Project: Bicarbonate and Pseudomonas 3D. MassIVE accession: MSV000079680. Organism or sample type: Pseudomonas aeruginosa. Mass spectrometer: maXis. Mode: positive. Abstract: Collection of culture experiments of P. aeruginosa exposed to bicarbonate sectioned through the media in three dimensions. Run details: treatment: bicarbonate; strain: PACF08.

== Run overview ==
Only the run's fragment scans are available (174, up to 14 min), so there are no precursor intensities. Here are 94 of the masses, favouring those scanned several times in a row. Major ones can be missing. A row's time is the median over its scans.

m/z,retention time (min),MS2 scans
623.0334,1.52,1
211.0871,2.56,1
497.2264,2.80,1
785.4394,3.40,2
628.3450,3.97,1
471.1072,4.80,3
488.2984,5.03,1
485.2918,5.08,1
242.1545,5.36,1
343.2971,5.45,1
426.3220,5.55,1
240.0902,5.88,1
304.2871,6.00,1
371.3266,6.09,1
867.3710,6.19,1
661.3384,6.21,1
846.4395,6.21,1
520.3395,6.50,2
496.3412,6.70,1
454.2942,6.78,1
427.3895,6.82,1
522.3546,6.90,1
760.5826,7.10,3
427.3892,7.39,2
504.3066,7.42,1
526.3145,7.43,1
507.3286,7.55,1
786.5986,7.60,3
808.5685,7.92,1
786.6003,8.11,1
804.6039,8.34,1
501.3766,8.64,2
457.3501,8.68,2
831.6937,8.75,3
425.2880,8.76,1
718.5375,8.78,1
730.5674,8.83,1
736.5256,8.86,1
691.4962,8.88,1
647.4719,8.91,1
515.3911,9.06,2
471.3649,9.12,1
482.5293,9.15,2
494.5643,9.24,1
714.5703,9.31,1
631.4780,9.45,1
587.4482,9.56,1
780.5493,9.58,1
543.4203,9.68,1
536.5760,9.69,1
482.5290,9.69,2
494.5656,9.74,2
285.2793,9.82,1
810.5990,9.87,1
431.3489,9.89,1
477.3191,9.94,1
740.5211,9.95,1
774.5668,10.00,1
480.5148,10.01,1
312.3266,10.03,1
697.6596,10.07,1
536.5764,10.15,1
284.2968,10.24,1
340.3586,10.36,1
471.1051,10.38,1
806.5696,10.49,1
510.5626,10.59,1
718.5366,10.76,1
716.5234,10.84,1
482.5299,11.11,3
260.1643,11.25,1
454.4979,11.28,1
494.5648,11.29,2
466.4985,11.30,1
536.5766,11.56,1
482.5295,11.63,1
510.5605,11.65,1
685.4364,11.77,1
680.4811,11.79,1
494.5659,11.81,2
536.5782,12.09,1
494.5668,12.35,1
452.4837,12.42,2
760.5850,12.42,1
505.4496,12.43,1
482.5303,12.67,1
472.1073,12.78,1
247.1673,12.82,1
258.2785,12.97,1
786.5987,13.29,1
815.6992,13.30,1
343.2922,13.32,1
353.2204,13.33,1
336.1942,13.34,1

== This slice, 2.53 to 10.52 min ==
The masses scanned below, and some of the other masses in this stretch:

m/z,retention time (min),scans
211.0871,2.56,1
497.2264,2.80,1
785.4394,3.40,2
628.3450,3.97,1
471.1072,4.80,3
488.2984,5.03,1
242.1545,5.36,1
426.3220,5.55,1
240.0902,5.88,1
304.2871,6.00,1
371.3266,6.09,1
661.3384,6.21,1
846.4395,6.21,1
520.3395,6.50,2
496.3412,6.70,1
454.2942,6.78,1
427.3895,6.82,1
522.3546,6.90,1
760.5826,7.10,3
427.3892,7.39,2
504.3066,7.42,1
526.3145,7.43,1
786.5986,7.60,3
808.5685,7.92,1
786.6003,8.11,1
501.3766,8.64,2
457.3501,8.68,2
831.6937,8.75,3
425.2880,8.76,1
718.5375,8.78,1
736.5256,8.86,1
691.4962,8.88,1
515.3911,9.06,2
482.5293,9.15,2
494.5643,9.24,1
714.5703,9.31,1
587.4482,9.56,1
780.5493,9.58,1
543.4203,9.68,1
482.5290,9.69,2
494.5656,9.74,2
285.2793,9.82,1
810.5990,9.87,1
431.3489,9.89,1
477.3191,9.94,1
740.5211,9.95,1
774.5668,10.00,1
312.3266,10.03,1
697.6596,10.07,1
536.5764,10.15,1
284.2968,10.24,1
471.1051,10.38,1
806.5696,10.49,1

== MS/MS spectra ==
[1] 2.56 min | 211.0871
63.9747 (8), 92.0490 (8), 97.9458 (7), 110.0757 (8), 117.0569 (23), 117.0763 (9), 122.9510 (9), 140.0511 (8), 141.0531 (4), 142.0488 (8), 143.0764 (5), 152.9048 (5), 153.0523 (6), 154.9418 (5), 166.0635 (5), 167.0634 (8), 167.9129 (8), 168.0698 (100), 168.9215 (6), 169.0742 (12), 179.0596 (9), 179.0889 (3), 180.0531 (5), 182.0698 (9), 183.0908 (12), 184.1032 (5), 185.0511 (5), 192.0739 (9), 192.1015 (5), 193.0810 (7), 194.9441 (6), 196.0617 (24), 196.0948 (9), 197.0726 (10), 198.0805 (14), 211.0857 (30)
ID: Ion C13H11N2O+, likely [M+H]+ of C13H10N2O; structure open.

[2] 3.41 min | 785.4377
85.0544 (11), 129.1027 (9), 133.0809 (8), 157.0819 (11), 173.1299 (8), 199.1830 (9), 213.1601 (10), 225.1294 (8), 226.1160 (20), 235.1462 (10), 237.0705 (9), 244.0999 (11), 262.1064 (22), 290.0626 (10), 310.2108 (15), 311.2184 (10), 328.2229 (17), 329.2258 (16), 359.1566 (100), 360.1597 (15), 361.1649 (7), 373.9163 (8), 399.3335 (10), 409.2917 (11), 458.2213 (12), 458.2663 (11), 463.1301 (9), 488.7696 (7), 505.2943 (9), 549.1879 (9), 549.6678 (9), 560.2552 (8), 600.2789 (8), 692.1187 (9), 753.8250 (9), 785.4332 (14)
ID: Ion C35H61N8O12+, likely [M+H]+ of C35H60N8O12; structure open. A better scan would help confirm this.
Peak assignments: 785.4332 C35H61N8O12+ (precursor) | 560.2552 C23H38N5O11+ | 549.1879 C18H29N8O12+ | 463.1301 C16H23N4O12+ | 458.2663 C25H36N3O5+ | 310.2108 C16H28N3O3+ | 235.1462 C18H19+ | 213.1601 C11H21N2O2+ | 129.1027 C6H13N2O+

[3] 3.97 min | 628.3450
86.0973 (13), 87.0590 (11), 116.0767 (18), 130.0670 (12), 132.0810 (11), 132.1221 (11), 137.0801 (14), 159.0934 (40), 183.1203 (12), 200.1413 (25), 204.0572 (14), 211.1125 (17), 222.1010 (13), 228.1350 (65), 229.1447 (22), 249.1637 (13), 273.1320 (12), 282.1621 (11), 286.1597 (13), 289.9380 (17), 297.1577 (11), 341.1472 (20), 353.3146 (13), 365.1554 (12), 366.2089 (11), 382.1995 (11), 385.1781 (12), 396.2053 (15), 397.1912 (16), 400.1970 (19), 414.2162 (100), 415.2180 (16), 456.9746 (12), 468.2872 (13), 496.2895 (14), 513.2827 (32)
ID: Small ions: 132.0810 C9H10N+, 86.0973 C5H12N+. No confident formula. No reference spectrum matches.

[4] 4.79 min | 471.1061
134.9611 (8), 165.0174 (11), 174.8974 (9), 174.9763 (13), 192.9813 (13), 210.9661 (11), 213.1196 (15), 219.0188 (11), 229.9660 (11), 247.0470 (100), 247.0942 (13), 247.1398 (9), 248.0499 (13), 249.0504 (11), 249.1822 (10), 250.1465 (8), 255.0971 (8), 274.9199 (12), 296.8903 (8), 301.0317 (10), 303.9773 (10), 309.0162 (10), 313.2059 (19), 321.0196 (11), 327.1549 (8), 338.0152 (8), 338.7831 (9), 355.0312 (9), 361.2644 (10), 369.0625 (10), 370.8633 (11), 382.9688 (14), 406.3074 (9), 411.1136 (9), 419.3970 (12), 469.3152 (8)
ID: [2M+Na]+ of C13H8N2O2; a weak lead is phenazine-1-carboxylic acid, O=C(O)c1cccc2nc3ccccc3nc12 or something close to it. Another ion of the same compound would help confirm this.

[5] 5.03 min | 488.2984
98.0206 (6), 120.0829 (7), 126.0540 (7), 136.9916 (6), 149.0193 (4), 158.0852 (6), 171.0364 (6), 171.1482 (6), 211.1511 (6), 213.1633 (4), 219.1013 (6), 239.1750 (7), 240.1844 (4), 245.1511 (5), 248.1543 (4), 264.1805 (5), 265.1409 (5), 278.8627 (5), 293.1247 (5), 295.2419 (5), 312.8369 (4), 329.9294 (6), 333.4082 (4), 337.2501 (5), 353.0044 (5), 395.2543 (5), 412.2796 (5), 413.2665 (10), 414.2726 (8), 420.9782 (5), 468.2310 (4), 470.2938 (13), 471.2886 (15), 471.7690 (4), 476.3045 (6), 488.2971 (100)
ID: Ion formula C26H43NNaO6+; adduct and structure open.

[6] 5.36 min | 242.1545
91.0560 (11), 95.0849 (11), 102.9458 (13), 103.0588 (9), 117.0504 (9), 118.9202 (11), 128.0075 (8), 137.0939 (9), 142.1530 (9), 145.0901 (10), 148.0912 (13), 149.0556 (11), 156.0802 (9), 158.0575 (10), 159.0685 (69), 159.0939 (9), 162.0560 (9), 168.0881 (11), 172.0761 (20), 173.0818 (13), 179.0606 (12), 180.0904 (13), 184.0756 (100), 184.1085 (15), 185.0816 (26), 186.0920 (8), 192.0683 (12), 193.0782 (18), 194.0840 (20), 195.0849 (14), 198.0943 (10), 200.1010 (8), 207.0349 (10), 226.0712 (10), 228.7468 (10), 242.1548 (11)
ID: Candidate ion formulas, none certain: C16H20NO+ 0.86. If right, neutral C16H19NO, [M+H]+. Under C16H20NO+: assigned product ions: 186.0920 C12H12NO+, 184.0756 C12H10NO+, 172.0761 C11H10NO+, 156.0802 C11H10N+, 95.0849 C7H11+. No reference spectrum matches.

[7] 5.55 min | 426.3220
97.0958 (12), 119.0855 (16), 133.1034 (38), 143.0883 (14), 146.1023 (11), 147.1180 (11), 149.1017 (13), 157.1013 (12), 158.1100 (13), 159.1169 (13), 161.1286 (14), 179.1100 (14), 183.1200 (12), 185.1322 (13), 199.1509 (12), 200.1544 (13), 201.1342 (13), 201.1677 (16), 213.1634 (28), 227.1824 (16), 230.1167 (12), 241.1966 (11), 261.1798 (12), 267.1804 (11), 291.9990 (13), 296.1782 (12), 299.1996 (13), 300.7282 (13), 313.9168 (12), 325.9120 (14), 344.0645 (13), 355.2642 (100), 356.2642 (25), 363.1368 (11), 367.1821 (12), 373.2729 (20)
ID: Likely cholic acid, CC(CCC(=O)O)C1CCC2C3C(O)CC4CC(O)CCC4(C)C3CC(O)C12C or a close isomer (C24H40O5, [M+NH4]+). Much of the strong signal is not assigned to this ion.

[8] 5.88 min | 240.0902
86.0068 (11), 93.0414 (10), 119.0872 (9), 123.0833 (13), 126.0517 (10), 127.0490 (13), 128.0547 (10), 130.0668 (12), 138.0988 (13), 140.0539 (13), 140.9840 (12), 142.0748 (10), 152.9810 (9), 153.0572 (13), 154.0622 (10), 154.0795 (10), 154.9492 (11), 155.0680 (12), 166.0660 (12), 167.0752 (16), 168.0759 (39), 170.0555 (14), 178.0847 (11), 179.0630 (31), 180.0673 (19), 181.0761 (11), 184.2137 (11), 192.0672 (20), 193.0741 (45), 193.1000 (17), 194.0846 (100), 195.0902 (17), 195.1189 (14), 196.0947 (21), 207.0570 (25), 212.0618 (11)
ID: Neutral losses: CH2O2 to 194.0846. No confident formula. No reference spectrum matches.

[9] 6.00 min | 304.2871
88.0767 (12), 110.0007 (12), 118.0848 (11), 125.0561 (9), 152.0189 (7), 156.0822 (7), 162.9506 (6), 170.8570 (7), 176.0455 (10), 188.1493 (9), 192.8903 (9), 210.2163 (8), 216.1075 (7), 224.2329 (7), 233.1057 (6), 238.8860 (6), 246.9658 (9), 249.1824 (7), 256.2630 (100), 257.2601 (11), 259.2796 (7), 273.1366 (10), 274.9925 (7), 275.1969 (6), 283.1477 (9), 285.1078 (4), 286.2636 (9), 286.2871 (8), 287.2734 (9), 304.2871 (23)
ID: Ion C17H38NO3+, likely [M+H]+ of C17H37NO3; structure open. A better scan would help confirm this.
Peak assignments: 304.2871 C17H38NO3+ (precursor) | 256.2630 C16H34NO+ | 118.0848 C5H12NO2+ | 88.0767 C4H10NO+

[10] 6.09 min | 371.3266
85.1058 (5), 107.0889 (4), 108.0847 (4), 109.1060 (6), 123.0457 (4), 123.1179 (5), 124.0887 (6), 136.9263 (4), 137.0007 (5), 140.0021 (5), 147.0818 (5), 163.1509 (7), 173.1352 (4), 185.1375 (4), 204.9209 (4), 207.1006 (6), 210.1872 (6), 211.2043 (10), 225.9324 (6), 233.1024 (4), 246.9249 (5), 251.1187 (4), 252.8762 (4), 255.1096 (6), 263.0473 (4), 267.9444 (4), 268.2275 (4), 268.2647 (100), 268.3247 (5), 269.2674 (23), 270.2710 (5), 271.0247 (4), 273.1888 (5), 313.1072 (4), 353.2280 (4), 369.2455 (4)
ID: Tentative composition C21H43N2O3+.
Peak assignments: 268.2647 C17H34NO+ | 211.2043 C14H27O+ | 123.1179 C9H15+

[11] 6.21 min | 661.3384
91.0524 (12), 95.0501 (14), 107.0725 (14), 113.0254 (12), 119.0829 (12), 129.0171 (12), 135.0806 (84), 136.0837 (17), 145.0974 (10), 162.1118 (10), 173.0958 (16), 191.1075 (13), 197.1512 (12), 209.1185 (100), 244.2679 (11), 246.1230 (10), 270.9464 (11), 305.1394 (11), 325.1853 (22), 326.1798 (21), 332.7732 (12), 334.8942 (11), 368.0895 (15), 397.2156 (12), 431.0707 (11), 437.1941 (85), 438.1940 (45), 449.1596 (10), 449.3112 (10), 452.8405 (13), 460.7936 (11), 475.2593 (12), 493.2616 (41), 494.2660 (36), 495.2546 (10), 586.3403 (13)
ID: Tentative composition C39H49O9+. A better scan would help confirm this.
Peak assignments: 494.2660 C30H38O6+• | 493.2616 C30H37O6+ | 449.1596 C26H25O7+ | 437.1941 C26H29O6+ | 397.2156 C28H29O2+ | 368.0895 C20H16O7+• | 325.1853 C14H29O8+ | 305.1394 C17H21O5+ | 209.1185 C12H17O3+ | 191.1075 C12H15O2+ | 173.0958 C12H13O+ | 135.0806 C9H11O+ | 129.0171 C5H5O4+ | 95.0501 C6H7O+
Candidates for C39H48O9 [M+H]+, with the chance of each: CC(C)(c1ccc(OCC(O)CO)cc1)c1ccc(OCC(O)COc2ccc(C(C)(C)c3ccc(OCC(O)CO)cc3)cc2)cc1, p=24% | COC(O)COc1ccc(C(C)(C)c2ccc(OCC(O)COc3ccc(C(C)(C)c4ccc(OCC(O)OC)cc4)cc3)cc2)cc1, p=5% | not listed, p=71%

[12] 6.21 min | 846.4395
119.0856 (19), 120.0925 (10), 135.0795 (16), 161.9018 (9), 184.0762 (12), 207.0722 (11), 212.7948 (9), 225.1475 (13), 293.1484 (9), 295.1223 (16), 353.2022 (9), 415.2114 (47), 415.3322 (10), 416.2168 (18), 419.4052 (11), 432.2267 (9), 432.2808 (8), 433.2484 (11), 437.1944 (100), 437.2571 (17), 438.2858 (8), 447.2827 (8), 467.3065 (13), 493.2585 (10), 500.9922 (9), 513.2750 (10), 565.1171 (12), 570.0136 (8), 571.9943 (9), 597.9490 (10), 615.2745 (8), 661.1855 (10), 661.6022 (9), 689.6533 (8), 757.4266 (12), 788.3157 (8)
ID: Tentative composition C48H64NO12+. Another ion of the same compound would help confirm this.
Peak assignments: 757.4266 C46H61O9+ | 615.2745 C33H43O11+ | 565.1171 C28H23NO12+• | 493.2585 C30H37O6+ | 438.2858 C24H40NO6+ | 437.2571 C27H35NO4+• | 437.1944 C26H29O6+ | 433.2484 C24H35NO6+• | 415.3322 C31H43+ | 415.2114 C24H31O6+ | 225.1475 C13H21O3+ | 184.0762 C12H10NO+ | 135.0795 C9H11O+ | 120.0925 C9H12+• | 119.0856 C9H11+

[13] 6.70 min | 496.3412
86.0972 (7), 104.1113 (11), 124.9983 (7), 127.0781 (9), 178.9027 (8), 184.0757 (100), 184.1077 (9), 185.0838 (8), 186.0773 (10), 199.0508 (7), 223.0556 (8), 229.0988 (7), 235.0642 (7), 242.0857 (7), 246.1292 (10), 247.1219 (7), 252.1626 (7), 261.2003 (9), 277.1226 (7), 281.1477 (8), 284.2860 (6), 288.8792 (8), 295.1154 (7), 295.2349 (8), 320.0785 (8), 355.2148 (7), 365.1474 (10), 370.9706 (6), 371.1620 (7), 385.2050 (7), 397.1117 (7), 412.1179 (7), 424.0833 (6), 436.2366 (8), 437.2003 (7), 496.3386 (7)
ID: Tentative composition C24H51NO7P+.
Peak assignments: 496.3386 C24H51NO7P+ (precursor) | 229.0988 C11H18O3P+ | 199.0508 C9H12O3P+ | 184.0757 C12H10NO+ | 86.0972 C5H12N+

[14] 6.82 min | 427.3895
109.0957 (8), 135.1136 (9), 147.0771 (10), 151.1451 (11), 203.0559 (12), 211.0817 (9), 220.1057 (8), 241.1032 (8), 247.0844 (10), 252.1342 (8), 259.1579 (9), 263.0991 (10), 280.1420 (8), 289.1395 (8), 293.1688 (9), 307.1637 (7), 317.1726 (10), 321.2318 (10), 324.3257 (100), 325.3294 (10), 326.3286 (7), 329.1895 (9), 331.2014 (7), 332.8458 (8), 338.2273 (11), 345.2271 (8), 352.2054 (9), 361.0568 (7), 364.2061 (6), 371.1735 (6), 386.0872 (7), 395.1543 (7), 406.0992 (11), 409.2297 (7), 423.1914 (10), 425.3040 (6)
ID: Ion C25H51N2O3+, likely [M+H]+ of C25H50N2O3; structure open.
Peak assignments: 324.3257 C21H42NO+ | 147.0771 C5H11N2O3+ | 135.1136 C5H15N2O2+
Candidates for C25H50N2O3 [M+H]+, with the chance of each: carboxymethyl-dimethyl-[3-(octadecanoylamino)propyl]azanium, CCCCCCCCCCCCCCCCCC(=O)NCCC[N+](C)(C)CC(=O)[O-], p=29% | CC(C)CCCCCCCCCCCCCCC(=O)NCCC[N+](C)(C)CC(=O)[O-], p=6% | not listed, p=65%

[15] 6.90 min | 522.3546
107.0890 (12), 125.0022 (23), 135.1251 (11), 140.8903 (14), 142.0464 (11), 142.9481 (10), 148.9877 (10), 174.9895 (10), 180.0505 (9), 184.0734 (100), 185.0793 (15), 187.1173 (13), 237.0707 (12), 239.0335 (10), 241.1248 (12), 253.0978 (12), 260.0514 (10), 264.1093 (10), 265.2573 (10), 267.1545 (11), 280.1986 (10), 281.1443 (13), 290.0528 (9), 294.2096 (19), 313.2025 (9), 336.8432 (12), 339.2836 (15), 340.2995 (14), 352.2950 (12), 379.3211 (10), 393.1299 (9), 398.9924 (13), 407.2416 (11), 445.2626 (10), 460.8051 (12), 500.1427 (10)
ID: Ion formula C26H53NO7P+; adduct and structure open.

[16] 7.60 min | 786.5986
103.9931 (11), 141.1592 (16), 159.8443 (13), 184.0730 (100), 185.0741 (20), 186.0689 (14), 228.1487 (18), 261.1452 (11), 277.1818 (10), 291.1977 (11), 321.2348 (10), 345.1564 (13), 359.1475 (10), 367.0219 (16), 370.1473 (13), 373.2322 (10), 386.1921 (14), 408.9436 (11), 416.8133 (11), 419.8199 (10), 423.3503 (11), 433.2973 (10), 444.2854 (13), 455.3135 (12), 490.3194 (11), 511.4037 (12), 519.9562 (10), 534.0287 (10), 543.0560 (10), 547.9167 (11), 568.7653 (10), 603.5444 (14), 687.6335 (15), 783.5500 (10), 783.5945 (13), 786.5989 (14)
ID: PC 36:2, C44H84NO8P, [M+H]+; phosphatidylcholine by its class-specific fragments. Only the total of carbons and double bonds is known.
Peak assignments: 786.5989 C44H85NO8P+ (precursor) | 455.3135 C22H48O7P+ | 444.2854 C23H43NO5P+ | 423.3503 C29H45NO+• | 373.2322 C16H38O7P+ | 291.1977 C21H25N+• | 228.1487 C16H20O+• | 184.0730 C5H15NO4P+

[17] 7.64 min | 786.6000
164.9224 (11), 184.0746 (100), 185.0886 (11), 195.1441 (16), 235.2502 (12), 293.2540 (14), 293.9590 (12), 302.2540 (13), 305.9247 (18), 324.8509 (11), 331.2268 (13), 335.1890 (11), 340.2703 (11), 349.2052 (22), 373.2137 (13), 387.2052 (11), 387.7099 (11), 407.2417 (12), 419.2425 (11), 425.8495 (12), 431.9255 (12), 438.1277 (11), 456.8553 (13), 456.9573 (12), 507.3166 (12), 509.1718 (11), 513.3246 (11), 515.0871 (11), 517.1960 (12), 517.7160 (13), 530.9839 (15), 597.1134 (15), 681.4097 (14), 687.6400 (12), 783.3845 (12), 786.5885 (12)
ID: phosphatidylcholine; PC 36:2; C44H84NO8P; [M+H]+.
Peak assignments: 513.3246 C27H48NO6P+• | 387.2052 C23H32O3P+ | 335.1890 C22H25NO2+• | 331.2268 C21H31O3+ | 184.0746 C12H10NO+

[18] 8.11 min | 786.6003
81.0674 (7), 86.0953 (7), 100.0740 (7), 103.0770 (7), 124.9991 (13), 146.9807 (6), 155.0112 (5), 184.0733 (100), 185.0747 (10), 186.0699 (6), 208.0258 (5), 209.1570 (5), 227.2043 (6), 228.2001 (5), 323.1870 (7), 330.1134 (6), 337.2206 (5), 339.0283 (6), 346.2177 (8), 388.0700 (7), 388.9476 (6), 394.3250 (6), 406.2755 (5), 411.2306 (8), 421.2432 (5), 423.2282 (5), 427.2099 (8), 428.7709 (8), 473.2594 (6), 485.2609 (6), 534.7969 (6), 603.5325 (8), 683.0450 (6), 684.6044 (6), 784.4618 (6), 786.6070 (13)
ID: Ion formula C44H85NO8P+; adduct and structure open.
Peak assignments: 786.6070 C44H85NO8P+ (precursor) | 684.6044 C41H83NO4P+ | 603.5325 C39H71O4+ | 406.2755 C27H36NO2+ | 346.2177 C24H28NO+ | 184.0733 C5H15NO4P+ | 155.0112 C3H8O5P+ | 124.9991 C2H6O4P+ | 86.0953 C5H12N+

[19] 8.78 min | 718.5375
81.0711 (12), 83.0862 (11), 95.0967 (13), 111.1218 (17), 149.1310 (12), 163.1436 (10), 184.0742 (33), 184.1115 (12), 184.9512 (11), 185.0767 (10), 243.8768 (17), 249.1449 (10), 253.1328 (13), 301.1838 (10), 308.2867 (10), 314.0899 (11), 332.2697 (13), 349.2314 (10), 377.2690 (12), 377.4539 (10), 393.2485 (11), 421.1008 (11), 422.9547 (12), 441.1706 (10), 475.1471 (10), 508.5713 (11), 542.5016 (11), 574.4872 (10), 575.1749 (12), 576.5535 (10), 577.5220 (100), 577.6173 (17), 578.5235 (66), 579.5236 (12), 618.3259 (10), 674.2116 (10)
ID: Ion formula C39H77NO8P+; adduct and structure open.
Peak assignments: 578.5235 C33H73NO4P+ | 577.5220 C37H69O4+ | 377.2690 C23H37O4+ | 314.0899 C14H19O6P+• | 184.1115 C13H14N+ | 149.1310 C11H17+ | 83.0862 C6H11+

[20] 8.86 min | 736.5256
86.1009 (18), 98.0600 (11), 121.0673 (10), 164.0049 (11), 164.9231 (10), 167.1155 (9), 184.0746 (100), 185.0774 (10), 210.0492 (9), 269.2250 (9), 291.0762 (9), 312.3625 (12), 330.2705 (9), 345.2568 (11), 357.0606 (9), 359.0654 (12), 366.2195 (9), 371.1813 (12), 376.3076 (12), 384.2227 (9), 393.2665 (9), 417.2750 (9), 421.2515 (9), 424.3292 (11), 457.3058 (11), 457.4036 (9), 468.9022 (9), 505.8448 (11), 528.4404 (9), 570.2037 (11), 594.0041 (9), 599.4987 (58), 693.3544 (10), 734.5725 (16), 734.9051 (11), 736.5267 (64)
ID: ether phosphatidylcholine; PC O-34:6; C42H74NO7P; [M+H]+. Only the total of carbons and double bonds is known.
Peak assignments: 736.5267 C42H75NO7P+ (precursor) | 528.4404 C34H58NO3+ | 457.4036 C31H53O2+ | 457.3058 C25H46O5P+ | 421.2515 C24H38O4P+ | 417.2750 C22H42O5P+ | 312.3625 C21H46N+ | 291.0762 C15H16O4P+ | 269.2250 C20H29+ | 98.0600 C5H8NO+

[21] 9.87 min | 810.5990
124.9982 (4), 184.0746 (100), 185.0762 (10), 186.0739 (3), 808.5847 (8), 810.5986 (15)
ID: Level 3: PC 38:4 | C46H84NO8P | [M+H]+. Sum composition; the individual chains are not resolved.

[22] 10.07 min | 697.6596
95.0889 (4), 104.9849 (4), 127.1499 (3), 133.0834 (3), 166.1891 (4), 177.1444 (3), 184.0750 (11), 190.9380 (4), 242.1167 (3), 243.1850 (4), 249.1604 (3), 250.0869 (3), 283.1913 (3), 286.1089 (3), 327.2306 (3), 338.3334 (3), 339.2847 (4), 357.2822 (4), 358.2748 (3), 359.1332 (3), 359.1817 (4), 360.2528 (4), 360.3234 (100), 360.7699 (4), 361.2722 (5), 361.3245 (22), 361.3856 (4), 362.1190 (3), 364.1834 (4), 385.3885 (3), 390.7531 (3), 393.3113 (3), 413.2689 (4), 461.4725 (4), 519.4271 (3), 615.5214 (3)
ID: Ion formula C44H86N2NaO2+; adduct and structure open. Another ion of the same compound would help confirm this.

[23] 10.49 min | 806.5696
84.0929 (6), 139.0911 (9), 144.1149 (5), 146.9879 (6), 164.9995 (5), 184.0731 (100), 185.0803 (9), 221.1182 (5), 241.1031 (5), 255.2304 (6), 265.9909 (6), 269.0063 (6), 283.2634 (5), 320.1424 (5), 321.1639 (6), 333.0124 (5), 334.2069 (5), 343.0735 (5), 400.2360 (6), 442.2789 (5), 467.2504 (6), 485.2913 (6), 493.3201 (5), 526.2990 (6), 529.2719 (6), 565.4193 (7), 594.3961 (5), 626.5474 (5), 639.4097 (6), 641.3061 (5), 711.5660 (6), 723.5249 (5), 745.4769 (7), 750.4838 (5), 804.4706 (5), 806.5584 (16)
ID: PC 38:6, C46H80NO8P, [M+H]+; phosphatidylcholine by its class-specific fragments.
Peak assignments: 626.5474 C41H72NO3+ | 565.4193 C30H62O7P+ | 321.1639 C25H21+ | 283.2634 C18H35O2+ | 255.2304 C16H31O2+ | 221.1182 C13H17O3+ | 185.0803 C9H13O4+ | 184.0731 C5H15NO4P+

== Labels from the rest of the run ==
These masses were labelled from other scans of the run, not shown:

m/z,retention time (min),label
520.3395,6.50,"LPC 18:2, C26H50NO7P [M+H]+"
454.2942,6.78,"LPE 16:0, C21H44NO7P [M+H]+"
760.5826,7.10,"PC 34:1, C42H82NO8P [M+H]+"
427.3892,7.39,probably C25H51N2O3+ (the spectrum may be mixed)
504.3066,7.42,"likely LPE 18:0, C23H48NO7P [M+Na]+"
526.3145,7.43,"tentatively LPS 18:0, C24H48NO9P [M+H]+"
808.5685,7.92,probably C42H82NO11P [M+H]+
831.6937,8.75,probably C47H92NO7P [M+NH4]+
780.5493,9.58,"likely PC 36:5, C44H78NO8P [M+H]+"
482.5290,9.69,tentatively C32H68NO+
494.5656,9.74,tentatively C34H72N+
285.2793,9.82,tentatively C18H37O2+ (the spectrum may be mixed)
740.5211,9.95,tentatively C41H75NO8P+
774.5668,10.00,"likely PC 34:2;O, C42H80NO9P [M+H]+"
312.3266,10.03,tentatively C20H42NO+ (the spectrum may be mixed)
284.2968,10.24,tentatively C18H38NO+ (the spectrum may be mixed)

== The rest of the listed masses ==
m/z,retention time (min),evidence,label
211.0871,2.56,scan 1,probably C13H10N2O [M+H]+
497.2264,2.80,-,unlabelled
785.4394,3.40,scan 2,probably C35H60N8O12 [M+H]+
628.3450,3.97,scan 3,unlabelled
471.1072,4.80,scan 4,"tentatively phenazine-1-carboxylic acid or an isomer, C13H8N2O2 [2M+Na]+"
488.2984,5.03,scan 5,probably C26H43NNaO6+
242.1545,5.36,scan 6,unlabelled
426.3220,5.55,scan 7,"likely cholic acid or an isomer, C24H40O5 [M+NH4]+ (the spectrum may be mixed)"
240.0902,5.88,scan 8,unlabelled
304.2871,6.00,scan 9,probably C17H37NO3 [M+H]+
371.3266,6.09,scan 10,tentatively C21H43N2O3+
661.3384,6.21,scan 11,tentatively C39H49O9+
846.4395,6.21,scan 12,tentatively C48H64NO12+
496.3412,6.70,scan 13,tentatively C24H51NO7P+
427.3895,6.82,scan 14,probably C25H50N2O3 [M+H]+
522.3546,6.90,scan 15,probably C26H53NO7P+
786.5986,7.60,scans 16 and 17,"PC 36:2, C44H84NO8P [M+H]+"
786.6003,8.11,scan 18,C44H85NO8P+
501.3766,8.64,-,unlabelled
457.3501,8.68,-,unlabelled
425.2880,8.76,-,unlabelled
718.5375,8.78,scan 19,C39H77NO8P+
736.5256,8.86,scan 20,"PC O-34:6, C42H74NO7P [M+H]+"
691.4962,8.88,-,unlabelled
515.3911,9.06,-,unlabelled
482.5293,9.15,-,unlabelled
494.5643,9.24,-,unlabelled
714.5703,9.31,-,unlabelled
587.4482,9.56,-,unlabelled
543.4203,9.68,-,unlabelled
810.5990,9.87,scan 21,"PC 38:4, C46H84NO8P [M+H]+"
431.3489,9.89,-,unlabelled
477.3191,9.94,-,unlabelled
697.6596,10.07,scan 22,probably C44H86N2NaO2+
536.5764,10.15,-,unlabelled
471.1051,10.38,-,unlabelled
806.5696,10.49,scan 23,"PC 38:6, C46H80NO8P [M+H]+"